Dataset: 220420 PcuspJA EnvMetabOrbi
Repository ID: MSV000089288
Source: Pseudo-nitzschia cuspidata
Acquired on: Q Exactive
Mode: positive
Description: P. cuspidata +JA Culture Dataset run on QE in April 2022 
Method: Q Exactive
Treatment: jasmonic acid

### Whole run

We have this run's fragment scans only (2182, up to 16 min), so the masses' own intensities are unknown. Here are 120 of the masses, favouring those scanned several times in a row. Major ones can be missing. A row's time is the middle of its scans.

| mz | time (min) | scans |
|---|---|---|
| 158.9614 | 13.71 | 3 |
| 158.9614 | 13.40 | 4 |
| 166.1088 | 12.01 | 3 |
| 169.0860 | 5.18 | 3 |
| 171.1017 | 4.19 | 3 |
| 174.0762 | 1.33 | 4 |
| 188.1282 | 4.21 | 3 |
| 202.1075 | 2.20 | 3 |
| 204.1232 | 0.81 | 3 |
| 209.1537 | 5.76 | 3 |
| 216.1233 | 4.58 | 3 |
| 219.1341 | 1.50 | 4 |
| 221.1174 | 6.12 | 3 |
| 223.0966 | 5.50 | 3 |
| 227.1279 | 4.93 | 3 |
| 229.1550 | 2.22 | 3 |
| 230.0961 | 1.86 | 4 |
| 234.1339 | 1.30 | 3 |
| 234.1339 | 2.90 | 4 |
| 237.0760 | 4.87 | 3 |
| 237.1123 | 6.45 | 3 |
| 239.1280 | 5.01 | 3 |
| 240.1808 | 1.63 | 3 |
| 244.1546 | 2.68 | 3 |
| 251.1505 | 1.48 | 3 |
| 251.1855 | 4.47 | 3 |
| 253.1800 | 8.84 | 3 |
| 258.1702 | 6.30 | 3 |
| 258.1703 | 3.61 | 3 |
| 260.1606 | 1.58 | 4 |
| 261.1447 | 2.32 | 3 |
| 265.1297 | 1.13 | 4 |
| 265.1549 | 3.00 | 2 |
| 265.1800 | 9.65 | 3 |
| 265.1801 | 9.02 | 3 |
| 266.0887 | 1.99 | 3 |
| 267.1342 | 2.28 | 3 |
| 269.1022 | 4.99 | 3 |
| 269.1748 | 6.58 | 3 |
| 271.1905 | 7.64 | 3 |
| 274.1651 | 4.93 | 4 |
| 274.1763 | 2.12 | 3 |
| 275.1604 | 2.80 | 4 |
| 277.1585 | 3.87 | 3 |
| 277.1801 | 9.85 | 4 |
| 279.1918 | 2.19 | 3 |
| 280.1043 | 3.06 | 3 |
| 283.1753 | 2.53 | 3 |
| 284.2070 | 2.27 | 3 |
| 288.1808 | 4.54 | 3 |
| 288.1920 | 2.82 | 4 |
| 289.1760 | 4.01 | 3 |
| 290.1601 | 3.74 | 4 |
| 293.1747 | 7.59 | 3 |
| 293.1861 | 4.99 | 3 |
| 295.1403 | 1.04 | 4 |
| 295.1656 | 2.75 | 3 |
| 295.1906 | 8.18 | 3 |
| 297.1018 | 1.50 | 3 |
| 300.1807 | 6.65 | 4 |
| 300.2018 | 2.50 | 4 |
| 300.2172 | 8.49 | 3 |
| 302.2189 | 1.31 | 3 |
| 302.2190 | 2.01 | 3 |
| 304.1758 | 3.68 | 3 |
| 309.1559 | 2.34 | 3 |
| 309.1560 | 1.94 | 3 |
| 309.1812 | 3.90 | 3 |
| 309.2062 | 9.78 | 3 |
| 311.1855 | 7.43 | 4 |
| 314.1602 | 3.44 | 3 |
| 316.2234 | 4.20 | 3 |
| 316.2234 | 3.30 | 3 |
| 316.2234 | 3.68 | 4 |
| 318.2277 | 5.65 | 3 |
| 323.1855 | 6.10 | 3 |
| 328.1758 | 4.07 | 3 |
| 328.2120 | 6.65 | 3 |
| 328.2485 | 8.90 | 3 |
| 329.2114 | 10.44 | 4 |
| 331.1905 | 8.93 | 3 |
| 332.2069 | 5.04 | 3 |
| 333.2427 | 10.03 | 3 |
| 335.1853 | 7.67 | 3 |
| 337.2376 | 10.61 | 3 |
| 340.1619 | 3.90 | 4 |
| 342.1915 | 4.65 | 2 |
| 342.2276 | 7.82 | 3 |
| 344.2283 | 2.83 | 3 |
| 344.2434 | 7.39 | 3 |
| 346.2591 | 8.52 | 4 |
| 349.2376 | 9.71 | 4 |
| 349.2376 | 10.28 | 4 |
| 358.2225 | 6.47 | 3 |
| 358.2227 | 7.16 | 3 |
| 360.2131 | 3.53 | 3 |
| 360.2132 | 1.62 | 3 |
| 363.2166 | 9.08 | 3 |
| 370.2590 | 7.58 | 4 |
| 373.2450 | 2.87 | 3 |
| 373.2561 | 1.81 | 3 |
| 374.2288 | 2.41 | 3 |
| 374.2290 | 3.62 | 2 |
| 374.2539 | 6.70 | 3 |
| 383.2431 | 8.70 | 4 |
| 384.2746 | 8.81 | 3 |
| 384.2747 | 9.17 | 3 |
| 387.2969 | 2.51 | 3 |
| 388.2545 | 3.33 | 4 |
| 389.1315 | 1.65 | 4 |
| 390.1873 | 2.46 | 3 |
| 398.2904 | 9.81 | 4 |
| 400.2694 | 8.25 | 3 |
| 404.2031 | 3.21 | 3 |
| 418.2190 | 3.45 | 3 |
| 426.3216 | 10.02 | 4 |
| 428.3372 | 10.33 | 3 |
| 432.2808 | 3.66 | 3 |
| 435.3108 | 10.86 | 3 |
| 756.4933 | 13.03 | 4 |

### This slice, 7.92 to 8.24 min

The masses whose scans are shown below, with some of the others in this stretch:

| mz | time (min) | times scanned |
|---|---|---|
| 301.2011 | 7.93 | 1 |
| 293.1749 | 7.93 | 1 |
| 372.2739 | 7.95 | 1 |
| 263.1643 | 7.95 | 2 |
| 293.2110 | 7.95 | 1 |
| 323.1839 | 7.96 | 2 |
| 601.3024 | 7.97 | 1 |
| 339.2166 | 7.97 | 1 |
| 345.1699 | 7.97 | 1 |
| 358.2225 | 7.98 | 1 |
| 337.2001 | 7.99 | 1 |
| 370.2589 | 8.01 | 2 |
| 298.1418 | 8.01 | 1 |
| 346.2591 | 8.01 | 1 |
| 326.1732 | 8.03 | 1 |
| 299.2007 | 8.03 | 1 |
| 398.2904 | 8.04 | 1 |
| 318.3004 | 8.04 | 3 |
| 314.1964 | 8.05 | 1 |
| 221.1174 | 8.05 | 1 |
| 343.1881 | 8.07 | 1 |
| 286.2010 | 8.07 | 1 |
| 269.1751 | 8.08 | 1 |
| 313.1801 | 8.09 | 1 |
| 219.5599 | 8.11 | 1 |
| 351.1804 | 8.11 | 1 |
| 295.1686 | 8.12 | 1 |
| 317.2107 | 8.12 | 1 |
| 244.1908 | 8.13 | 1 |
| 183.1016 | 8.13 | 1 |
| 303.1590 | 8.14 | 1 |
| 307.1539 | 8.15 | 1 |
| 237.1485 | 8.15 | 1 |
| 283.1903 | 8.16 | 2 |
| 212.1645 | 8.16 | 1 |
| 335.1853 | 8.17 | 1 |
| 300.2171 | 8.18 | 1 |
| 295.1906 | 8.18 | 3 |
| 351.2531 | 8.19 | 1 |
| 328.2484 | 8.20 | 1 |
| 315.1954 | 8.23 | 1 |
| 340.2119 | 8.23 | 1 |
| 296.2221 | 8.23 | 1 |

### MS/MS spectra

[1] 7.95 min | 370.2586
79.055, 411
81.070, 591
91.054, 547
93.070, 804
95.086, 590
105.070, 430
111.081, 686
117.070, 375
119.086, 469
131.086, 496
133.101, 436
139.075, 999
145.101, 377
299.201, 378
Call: C20H36NO5+; most likely C20H32O5 as [M+NH4]+. No structure assigned.
Peak assignments:
  79.055: C6H7+
  81.070: C6H9+
  91.054: C7H7+
  93.070: C7H9+
  95.086: C7H11+
  105.070: C8H9+
  111.081: C7H11O+
  117.070: C9H9+
  119.086: C9H11+
  131.086: C10H11+
  139.075: C8H11O2+
  145.101: C11H13+
  299.201: C20H27O2+
Chance of each structure for C20H32O5 [M+NH4]+:
  CCCCCC=CC=CC1CC(C(O)CC=CCCCC(=O)O)OO1 0.08
  none of these 0.92

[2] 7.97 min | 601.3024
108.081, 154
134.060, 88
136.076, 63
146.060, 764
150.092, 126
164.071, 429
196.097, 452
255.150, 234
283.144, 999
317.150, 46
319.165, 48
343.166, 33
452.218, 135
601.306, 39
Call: The ion is C34H41N4O6+.
Peak assignments:
  108.081: C7H10N+
  134.060: C8H8NO+
  136.076: C8H10NO+
  146.060: C9H8NO+
  150.092: C9H12NO+
  164.071: C9H10NO2+
  196.097: C10H14NO3+
  255.150: C16H19N2O+
  283.144: C17H19N2O2+
  317.150: C17H21N2O4+
  319.165: C17H23N2O4+
  452.218: C25H30N3O5+ loss of C9H11NO
  601.306: C34H41N4O6+ precursor

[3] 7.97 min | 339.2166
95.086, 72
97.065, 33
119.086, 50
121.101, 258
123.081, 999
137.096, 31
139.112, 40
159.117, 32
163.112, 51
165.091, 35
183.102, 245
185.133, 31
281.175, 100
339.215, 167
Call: The ion is C19H31O5+.
Peak assignments:
  95.086: C7H11+
  119.086: C9H11+
  139.112: C9H15O+
  163.112: C11H15O+ loss of C8H16O4
  183.102: C10H15O3+ loss of C9H16O2
  281.175: C16H25O4+ loss of C3H6O
  339.215: C19H31O5+ precursor

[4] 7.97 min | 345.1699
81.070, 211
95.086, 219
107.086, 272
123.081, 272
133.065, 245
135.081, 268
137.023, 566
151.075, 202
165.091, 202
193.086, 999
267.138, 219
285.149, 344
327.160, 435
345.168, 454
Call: The ion is C20H25O5+.
Peak assignments:
  81.070: C6H9+
  95.086: C7H11+
  107.086: C8H11+
  133.065: C9H9O+
  135.081: C9H11O+
  137.023: C7H5O3+
  151.075: C9H11O2+ loss of C11H14O3
  165.091: C10H13O2+ loss of C10H12O3
  193.086: C11H13O3+ loss of C9H12O2
  267.138: C18H19O2+ loss of C2H6O3
  285.149: C18H21O3+ loss of C2H4O2
  327.160: C20H23O4+ loss of H2O
  345.168: C20H25O5+ precursor

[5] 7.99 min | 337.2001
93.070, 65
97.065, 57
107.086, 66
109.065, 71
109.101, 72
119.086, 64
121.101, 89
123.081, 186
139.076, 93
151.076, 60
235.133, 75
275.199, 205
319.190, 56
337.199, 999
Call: Precursor loses H2O to 319.190. By mass alone: 151.076 C9H11O2+, 139.076 C8H11O2+, 119.086 C9H11+, 109.101 C8H13+, 109.065 C7H9O+, 107.086 C8H11+, 97.065 C6H9O+, 93.070 C7H9+. No formula scored well. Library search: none.

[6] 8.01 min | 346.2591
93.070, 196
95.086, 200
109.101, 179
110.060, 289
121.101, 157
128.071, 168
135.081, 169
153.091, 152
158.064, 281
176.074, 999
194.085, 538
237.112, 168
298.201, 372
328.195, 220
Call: The ion is C18H36NO5+. This scan alone may not settle the call.
Peak assignments:
  93.070: C7H9+
  95.086: C7H11+
  109.101: C8H13+
  135.081: C9H11O+
  153.091: C9H13O2+
  298.201: C16H28NO4+

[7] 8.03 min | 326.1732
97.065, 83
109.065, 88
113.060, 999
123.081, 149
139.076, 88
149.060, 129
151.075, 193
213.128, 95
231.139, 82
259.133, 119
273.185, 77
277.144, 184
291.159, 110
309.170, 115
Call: By mass alone: 151.075 C9H11O2+, 139.076 C8H11O2+, 113.060 C6H9O2+, 109.065 C7H9O+, 97.065 C6H9O+. No formula scored well. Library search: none.

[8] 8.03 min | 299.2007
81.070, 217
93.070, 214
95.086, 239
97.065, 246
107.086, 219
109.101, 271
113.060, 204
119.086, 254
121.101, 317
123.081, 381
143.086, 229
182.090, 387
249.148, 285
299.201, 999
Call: The ion is C20H27O2+.
Peak assignments:
  81.070: C6H9+
  93.070: C7H9+
  95.086: C7H11+
  97.065: C6H9O+
  107.086: C8H11+ loss of C12H16O2
  109.101: C8H13+ loss of C12H14O2
  113.060: C6H9O2+ loss of C14H18
  119.086: C9H11+ loss of C11H16O2
  143.086: C11H11+ loss of C9H16O2
  299.201: C20H27O2+ precursor

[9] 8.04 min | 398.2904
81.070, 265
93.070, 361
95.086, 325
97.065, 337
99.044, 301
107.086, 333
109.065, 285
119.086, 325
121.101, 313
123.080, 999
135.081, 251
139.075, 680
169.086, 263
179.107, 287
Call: The ion is C22H40NO5+.
Peak assignments:
  81.070: C6H9+
  93.070: C7H9+
  95.086: C7H11+
  97.065: C6H9O+
  99.044: C5H7O2+
  107.086: C8H11+
  109.065: C7H9O+
  119.086: C9H11+
  135.081: C9H11O+
  139.075: C8H11O2+
  169.086: C9H13O3+
  179.107: C11H15O2+

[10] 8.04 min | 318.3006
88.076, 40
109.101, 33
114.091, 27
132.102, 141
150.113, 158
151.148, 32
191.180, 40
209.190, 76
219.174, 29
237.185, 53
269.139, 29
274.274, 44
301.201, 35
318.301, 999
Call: Tentative composition C18H40NO3+.
Peak assignments:
  88.076: C4H10NO+
  109.101: C8H13+
  114.091: C6H12NO+
  132.102: C6H14NO2+ loss of C12H26O
  150.113: C6H16NO3+ loss of C12H24
  151.148: C11H19+
  274.274: C16H36NO2+ loss of C2H4O
  318.301: C18H40NO3+ precursor

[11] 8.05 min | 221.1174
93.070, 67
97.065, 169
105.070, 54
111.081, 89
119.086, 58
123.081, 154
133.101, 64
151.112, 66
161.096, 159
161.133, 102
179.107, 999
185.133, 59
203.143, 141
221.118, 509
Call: The ion is C13H17O3+.
Peak assignments:
  93.070: C7H9+ loss of C6H8O3
  97.065: C6H9O+ loss of C7H8O2
  105.070: C8H9+ loss of C5H8O3
  111.081: C7H11O+ loss of C6H6O2
  119.086: C9H11+ loss of C4H6O3
  151.112: C10H15O+ loss of C3H2O2
  161.096: C11H13O+ loss of C2H4O2
  179.107: C11H15O2+ loss of C2H2O
  221.118: C13H17O3+ precursor

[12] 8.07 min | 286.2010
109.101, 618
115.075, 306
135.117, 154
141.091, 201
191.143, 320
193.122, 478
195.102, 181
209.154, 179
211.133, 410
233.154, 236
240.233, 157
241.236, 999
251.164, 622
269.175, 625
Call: C15H28NO4+; most likely C15H24O4 as [M+NH4]+. No structure assigned.
Peak assignments:
  109.101: C8H13+ loss of C7H15NO4
  115.075: C6H11O2+ loss of C9H17NO2
  135.117: C10H15+ loss of C5H13NO4
  141.091: C8H13O2+ loss of C7H15NO2
  191.143: C13H19O+
  193.122: C12H17O2+
  209.154: C13H21O2+ loss of C2H7NO2
  211.133: C12H19O3+ loss of C3H9NO
  233.154: C15H21O2+ loss of 2 H2O + NH3
  251.164: C15H23O3+ loss of H2O + NH3
  269.175: C15H25O4+ loss of NH3

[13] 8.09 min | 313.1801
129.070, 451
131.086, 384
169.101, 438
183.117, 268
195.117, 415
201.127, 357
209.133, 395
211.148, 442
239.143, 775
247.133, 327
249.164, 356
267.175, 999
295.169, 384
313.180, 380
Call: The ion is C20H25O3+.
Peak assignments:
  129.070: C10H9+ loss of C10H16O3
  131.086: C10H11+ loss of C10H14O3
  169.101: C13H13+ loss of C7H12O3
  183.117: C14H15+ loss of C6H10O3
  195.117: C15H15+ loss of C5H10O3
  201.127: C14H17O+ loss of C6H8O2
  209.133: C16H17+ loss of C4H8O3
  211.148: C16H19+ loss of C4H6O3
  239.143: C17H19O+ loss of C3H6O2
  247.133: C15H19O3+ loss of C5H6
  249.164: C19H21+ loss of CH2O2 + H2O
  267.175: C19H23O+ loss of CH2O2
  295.169: C20H23O2+ loss of H2O
  313.180: C20H25O3+ precursor

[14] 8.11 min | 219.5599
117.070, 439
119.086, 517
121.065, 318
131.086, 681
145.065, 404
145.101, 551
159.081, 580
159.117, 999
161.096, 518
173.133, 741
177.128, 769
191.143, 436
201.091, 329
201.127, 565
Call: No formula scored well. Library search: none.

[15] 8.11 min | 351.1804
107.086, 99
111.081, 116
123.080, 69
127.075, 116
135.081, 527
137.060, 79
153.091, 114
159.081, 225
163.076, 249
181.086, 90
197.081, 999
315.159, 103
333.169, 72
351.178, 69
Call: C19H27O6+; most likely C19H26O6 as [M+H]+. No structure assigned.
Peak assignments:
  107.086: C8H11+
  111.081: C7H11O+
  127.075: C7H11O2+
  135.081: C9H11O+
  137.060: C8H9O2+
  153.091: C9H13O2+ loss of C10H14O4
  159.081: C11H11O+ loss of C8H16O5
  163.076: C10H11O2+ loss of C9H16O4
  181.086: C10H13O3+ loss of C9H14O3
  197.081: C10H13O4+ loss of C9H14O2
  315.159: C19H23O4+ loss of 2 H2O
  333.169: C19H25O5+ loss of H2O
  351.178: C19H27O6+ precursor

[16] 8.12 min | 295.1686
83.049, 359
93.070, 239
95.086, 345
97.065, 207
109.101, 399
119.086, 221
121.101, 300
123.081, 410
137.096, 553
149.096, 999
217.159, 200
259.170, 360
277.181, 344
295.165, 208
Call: Tentative composition C20H23O2+. Another ion of the same compound would help confirm this.
Peak assignments:
  83.049: C5H7O+
  93.070: C7H9+
  95.086: C7H11+
  97.065: C6H9O+ loss of C14H14O
  109.101: C8H13+ loss of C12H10O2
  119.086: C9H11+ loss of C11H12O2
  149.096: C10H13O+ loss of C10H10O

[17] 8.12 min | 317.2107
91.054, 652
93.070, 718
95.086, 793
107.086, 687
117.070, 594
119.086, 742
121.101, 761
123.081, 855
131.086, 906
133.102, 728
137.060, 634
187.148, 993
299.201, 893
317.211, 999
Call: Tentative composition C20H29O3+.
Peak assignments:
  91.054: C7H7+
  93.070: C7H9+
  95.086: C7H11+
  107.086: C8H11+
  117.070: C9H9+
  119.086: C9H11+ loss of C11H18O3
  131.086: C10H11+ loss of C10H18O3
  137.060: C8H9O2+ loss of C12H20O
  187.148: C14H19+ loss of C6H10O3
  299.201: C20H27O2+ loss of H2O
  317.211: C20H29O3+ precursor

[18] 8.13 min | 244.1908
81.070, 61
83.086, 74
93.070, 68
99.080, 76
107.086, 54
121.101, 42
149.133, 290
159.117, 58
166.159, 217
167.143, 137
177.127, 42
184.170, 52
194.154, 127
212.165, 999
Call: C13H26NO3+; most likely C13H25NO3 as [M+H]+. No structure assigned.
Peak assignments:
  81.070: C6H9+ loss of C7H17NO3
  83.086: C6H11+ loss of C7H15NO3
  93.070: C7H9+
  99.080: C6H11O+ loss of C7H15NO2
  107.086: C8H11+
  149.133: C11H17+
  159.117: C12H15+
  166.159: C11H20N+ loss of C2H6O3
  167.143: C11H19O+ loss of C2H7NO2
  177.127: C12H17O+
  184.170: C11H22NO+ loss of C2H4O2
  194.154: C12H20NO+
  212.165: C12H22NO2+ loss of CH4O

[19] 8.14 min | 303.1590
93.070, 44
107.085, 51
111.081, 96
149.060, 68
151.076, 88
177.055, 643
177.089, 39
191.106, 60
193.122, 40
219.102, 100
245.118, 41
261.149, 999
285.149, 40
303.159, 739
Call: Tentative composition C18H23O4+. May be an in-source fragment.
Peak assignments:
  93.070: C7H9+
  107.085: C8H11+ loss of C10H12O4
  111.081: C7H11O+ loss of C11H12O3
  149.060: C9H9O2+ loss of C9H14O2
  151.076: C9H11O2+ loss of C9H12O2
  177.055: C10H9O3+ loss of C8H14O
  191.106: C12H15O2+ loss of C6H8O2
  193.122: C12H17O2+ loss of C6H6O2
  219.102: C13H15O3+ loss of C5H8O
  245.118: C15H17O3+ loss of C3H6O
  261.149: C16H21O3+ loss of C2H2O
  285.149: C18H21O3+ loss of H2O
  303.159: C18H23O4+ precursor

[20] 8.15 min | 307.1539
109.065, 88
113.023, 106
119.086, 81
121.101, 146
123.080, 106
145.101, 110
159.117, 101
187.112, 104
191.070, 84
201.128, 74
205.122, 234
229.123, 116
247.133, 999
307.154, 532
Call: The ion is C17H23O5+.
Peak assignments:
  109.065: C7H9O+ loss of C10H14O4
  113.023: C5H5O3+ loss of C12H18O2
  119.086: C9H11+ loss of C8H12O5
  145.101: C11H13+ loss of C6H10O5
  159.117: C12H15+ loss of C5H8O5
  187.112: C13H15O+ loss of C4H8O4
  191.070: C11H11O3+ loss of C6H12O2
  201.128: C14H17O+ loss of C3H6O4
  205.122: C13H17O2+ loss of C4H6O3
  229.123: C15H17O2+ loss of C2H6O3
  247.133: C15H19O3+ loss of C2H4O2
  307.154: C17H23O5+ precursor

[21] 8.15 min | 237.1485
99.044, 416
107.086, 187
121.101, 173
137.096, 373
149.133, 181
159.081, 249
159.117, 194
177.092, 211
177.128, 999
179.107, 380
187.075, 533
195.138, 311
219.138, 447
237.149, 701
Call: C14H21O3+; most likely C14H20O3 as [M+H]+. No structure assigned.
Peak assignments:
  99.044: C5H7O2+ loss of C9H14O
  107.086: C8H11+ loss of C6H10O3
  149.133: C11H17+ loss of C3H4O3
  159.081: C11H11O+
  159.117: C12H15+ loss of C2H6O3
  177.092: C11H13O2+ loss of C3H8O
  177.128: C12H17O+ loss of C2H4O2
  179.107: C11H15O2+ loss of C3H6O
  195.138: C12H19O2+ loss of C2H2O
  219.138: C14H19O2+ loss of H2O
  237.149: C14H21O3+ precursor
Chance of each structure for C14H20O3 [M+H]+:
  CC(=O)C=C(C)C12OOC(C=C1C)CC2(C)C 0.22
  CC(=O)C=C(C)C12OC1(C)C1OC1CC2(C)C 0.13
  CC(=O)C=CC12OC1(C)C1(CCC2(C)C)CO1 0.11
  CC(=O)CCCC(C)=CC1CC(C)=CC(=O)O1 0.04
  none of these 0.50

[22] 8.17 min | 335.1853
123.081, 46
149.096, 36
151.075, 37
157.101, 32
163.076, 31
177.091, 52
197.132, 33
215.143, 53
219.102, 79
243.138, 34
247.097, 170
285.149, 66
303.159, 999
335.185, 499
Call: The ion is C19H27O5+.
Peak assignments:
  177.091: C11H13O2+ loss of C8H14O3
  215.143: C15H19O+ loss of C4H8O4
  219.102: C13H15O3+ loss of C6H12O2
  247.097: C14H15O4+ loss of C5H12O
  285.149: C18H21O3+
  303.159: C18H23O4+ loss of CH4O
  335.185: C19H27O5+ precursor

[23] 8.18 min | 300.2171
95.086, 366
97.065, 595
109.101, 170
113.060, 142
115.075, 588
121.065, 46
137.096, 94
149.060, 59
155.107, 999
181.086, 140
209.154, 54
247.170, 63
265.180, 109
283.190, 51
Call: The ion is C16H30NO4+.
Peak assignments:
  95.086: C7H11+
  97.065: C6H9O+
  109.101: C8H13+ loss of C8H17NO4
  113.060: C6H9O2+ loss of C10H21NO2
  115.075: C6H11O2+ loss of C10H19NO2
  121.065: C8H9O+
  149.060: C9H9O2+
  155.107: C9H15O2+ loss of C7H15NO2
  209.154: C13H21O2+ loss of C3H9NO2
  247.170: C16H23O2+ loss of 2 H2O + NH3
  265.180: C16H25O3+ loss of H2O + NH3
  283.190: C16H27O4+ loss of NH3

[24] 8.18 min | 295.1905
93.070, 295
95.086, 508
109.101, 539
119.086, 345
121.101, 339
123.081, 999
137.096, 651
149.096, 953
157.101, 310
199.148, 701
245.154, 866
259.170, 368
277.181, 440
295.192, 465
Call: C17H27O4+; most likely C17H26O4 as [M+H]+. No structure assigned.
Peak assignments:
  93.070: C7H9+
  95.086: C7H11+
  109.101: C8H13+ loss of C9H14O4
  119.086: C9H11+ loss of C8H16O4
  149.096: C10H13O+ loss of C7H14O3
  157.101: C12H13+
  199.148: C15H19+
  245.154: C16H21O2+
  259.170: C17H23O2+ loss of 2 H2O
  277.181: C17H25O3+ loss of H2O
  295.192: C17H27O4+ precursor

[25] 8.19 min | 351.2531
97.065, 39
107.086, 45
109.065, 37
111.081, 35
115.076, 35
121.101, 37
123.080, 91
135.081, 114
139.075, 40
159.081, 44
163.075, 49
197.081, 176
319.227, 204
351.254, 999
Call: C21H35O4+; most likely C21H34O4 as [M+H]+. No structure assigned.
Peak assignments:
  97.065: C6H9O+
  107.086: C8H11+
  109.065: C7H9O+
  111.081: C7H11O+
  115.076: C6H11O2+
  135.081: C9H11O+
  139.075: C8H11O2+
  159.081: C11H11O+
  163.075: C10H11O2+ loss of C11H24O2
  197.081: C10H13O4+ loss of C11H22
  319.227: C20H31O3+ loss of CH4O
  351.254: C21H35O4+ precursor
Chance of each structure for C21H34O4 [M+H]+:
  CCCCCCCCCCCCC1=C(C)C(=O)C(OC)=C(OC)C1=O 0.26
  COC1=C(OC)C(=O)C(CCCCCCCCCC(C)C)=C(C)C1=O 0.06
  CCCCCCCCCCCCC1=C(OC)C(=O)C(C)=C(OC)C1=O (in silico) 0.05
  COC1=C(OC)C(=O)C(CCCCCCCCC(C)(C)C)=C(C)C1=O 0.03
  none of these 0.60

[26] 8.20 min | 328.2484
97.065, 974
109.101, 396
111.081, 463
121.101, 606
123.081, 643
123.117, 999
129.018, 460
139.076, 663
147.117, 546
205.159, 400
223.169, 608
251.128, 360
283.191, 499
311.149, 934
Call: Tentative composition C18H34NO4+.
Peak assignments:
  97.065: C6H9O+
  109.101: C8H13+
  111.081: C7H11O+
  123.117: C9H15+
  129.018: C5H5O4+ loss of C13H29N
  139.076: C8H11O2+ loss of C10H23NO2
  147.117: C11H15+
  223.169: C14H23O2+ loss of C4H11NO2
  283.191: C16H27O4+ loss of C2H7N

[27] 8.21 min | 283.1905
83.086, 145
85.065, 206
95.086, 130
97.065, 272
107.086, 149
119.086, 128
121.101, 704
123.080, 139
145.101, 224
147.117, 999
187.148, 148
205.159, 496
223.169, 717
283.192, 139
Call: The ion is C16H27O4+.
Peak assignments:
  83.086: C6H11+
  85.065: C5H9O+ loss of C11H18O3
  95.086: C7H11+ loss of C9H16O4
  97.065: C6H9O+ loss of C10H18O3
  107.086: C8H11+ loss of C8H16O4
  119.086: C9H11+ loss of C7H16O4
  145.101: C11H13+
  147.117: C11H15+ loss of C5H12O4
  187.148: C14H19+
  205.159: C14H21O+ loss of C2H6O3
  223.169: C14H23O2+ loss of C2H4O2
  283.192: C16H27O4+ precursor

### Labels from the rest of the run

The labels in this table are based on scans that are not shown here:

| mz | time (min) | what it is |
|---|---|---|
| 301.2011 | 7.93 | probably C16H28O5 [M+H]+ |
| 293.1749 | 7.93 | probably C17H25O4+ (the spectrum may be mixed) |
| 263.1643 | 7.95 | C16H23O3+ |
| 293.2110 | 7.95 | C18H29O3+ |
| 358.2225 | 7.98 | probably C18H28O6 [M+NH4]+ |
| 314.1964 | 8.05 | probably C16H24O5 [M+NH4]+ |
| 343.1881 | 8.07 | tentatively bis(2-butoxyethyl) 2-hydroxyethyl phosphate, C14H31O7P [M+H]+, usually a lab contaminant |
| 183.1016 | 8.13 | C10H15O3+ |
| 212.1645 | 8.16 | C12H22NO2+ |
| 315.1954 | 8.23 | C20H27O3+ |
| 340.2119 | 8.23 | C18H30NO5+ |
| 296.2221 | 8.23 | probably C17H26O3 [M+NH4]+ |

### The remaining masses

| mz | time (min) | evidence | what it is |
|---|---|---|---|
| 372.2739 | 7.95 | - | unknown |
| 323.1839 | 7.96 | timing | probably [M+Na]+ of the molecule that gives 301.2011 (C16H28O5) |
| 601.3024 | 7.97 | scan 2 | C34H41N4O6+ |
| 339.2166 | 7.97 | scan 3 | C19H31O5+ |
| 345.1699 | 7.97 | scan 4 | C20H25O5+ |
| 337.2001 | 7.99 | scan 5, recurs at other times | unknown (perhaps background, or a peak's tail) |
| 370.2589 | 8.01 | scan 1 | probably C20H32O5 [M+NH4]+ |
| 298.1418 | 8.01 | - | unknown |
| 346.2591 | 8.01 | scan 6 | probably C18H36NO5+ |
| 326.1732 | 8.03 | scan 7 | unknown |
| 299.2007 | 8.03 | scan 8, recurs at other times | C20H27O2+ (perhaps background, or a peak's tail) |
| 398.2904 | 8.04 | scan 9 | C22H40NO5+ |
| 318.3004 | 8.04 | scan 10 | tentatively C18H40NO3+ |
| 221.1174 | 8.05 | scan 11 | C13H17O3+ |
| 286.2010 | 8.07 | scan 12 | probably C15H24O4 [M+NH4]+ |
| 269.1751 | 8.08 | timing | probably [M+H]+ of the molecule that gives 286.2010 (C15H24O4) |
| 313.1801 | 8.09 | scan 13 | C20H25O3+ |
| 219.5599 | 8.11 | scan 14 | unknown |
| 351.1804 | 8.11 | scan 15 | probably C19H26O6 [M+H]+ |
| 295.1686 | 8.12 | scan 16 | tentatively C20H23O2+ |
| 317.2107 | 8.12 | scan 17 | tentatively C20H29O3+ |
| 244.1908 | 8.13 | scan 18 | probably C13H25NO3 [M+H]+ |
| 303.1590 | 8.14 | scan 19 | tentatively C18H23O4+ |
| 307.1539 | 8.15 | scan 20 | C17H23O5+ |
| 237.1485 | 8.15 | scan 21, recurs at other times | probably C14H20O3 [M+H]+ (perhaps background, or a peak's tail) |
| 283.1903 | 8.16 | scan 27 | C16H27O4+ |
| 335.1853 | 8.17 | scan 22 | C19H27O5+ |
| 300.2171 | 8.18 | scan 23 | C16H30NO4+ |
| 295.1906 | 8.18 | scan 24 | probably C17H26O4 [M+H]+ |
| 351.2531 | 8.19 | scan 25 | probably C21H34O4 [M+H]+ |
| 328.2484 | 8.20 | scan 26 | tentatively C18H34NO4+ |

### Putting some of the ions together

- At 7.93 min, 2 masses probably come from one molecule, C16H28O5: 301.2011 [M+H]+ and 323.1839 [M+Na]+.
- At 8.07 min, 2 masses probably come from one molecule, C15H24O4: 286.2010 [M+NH4]+ and 269.1751 [M+H]+.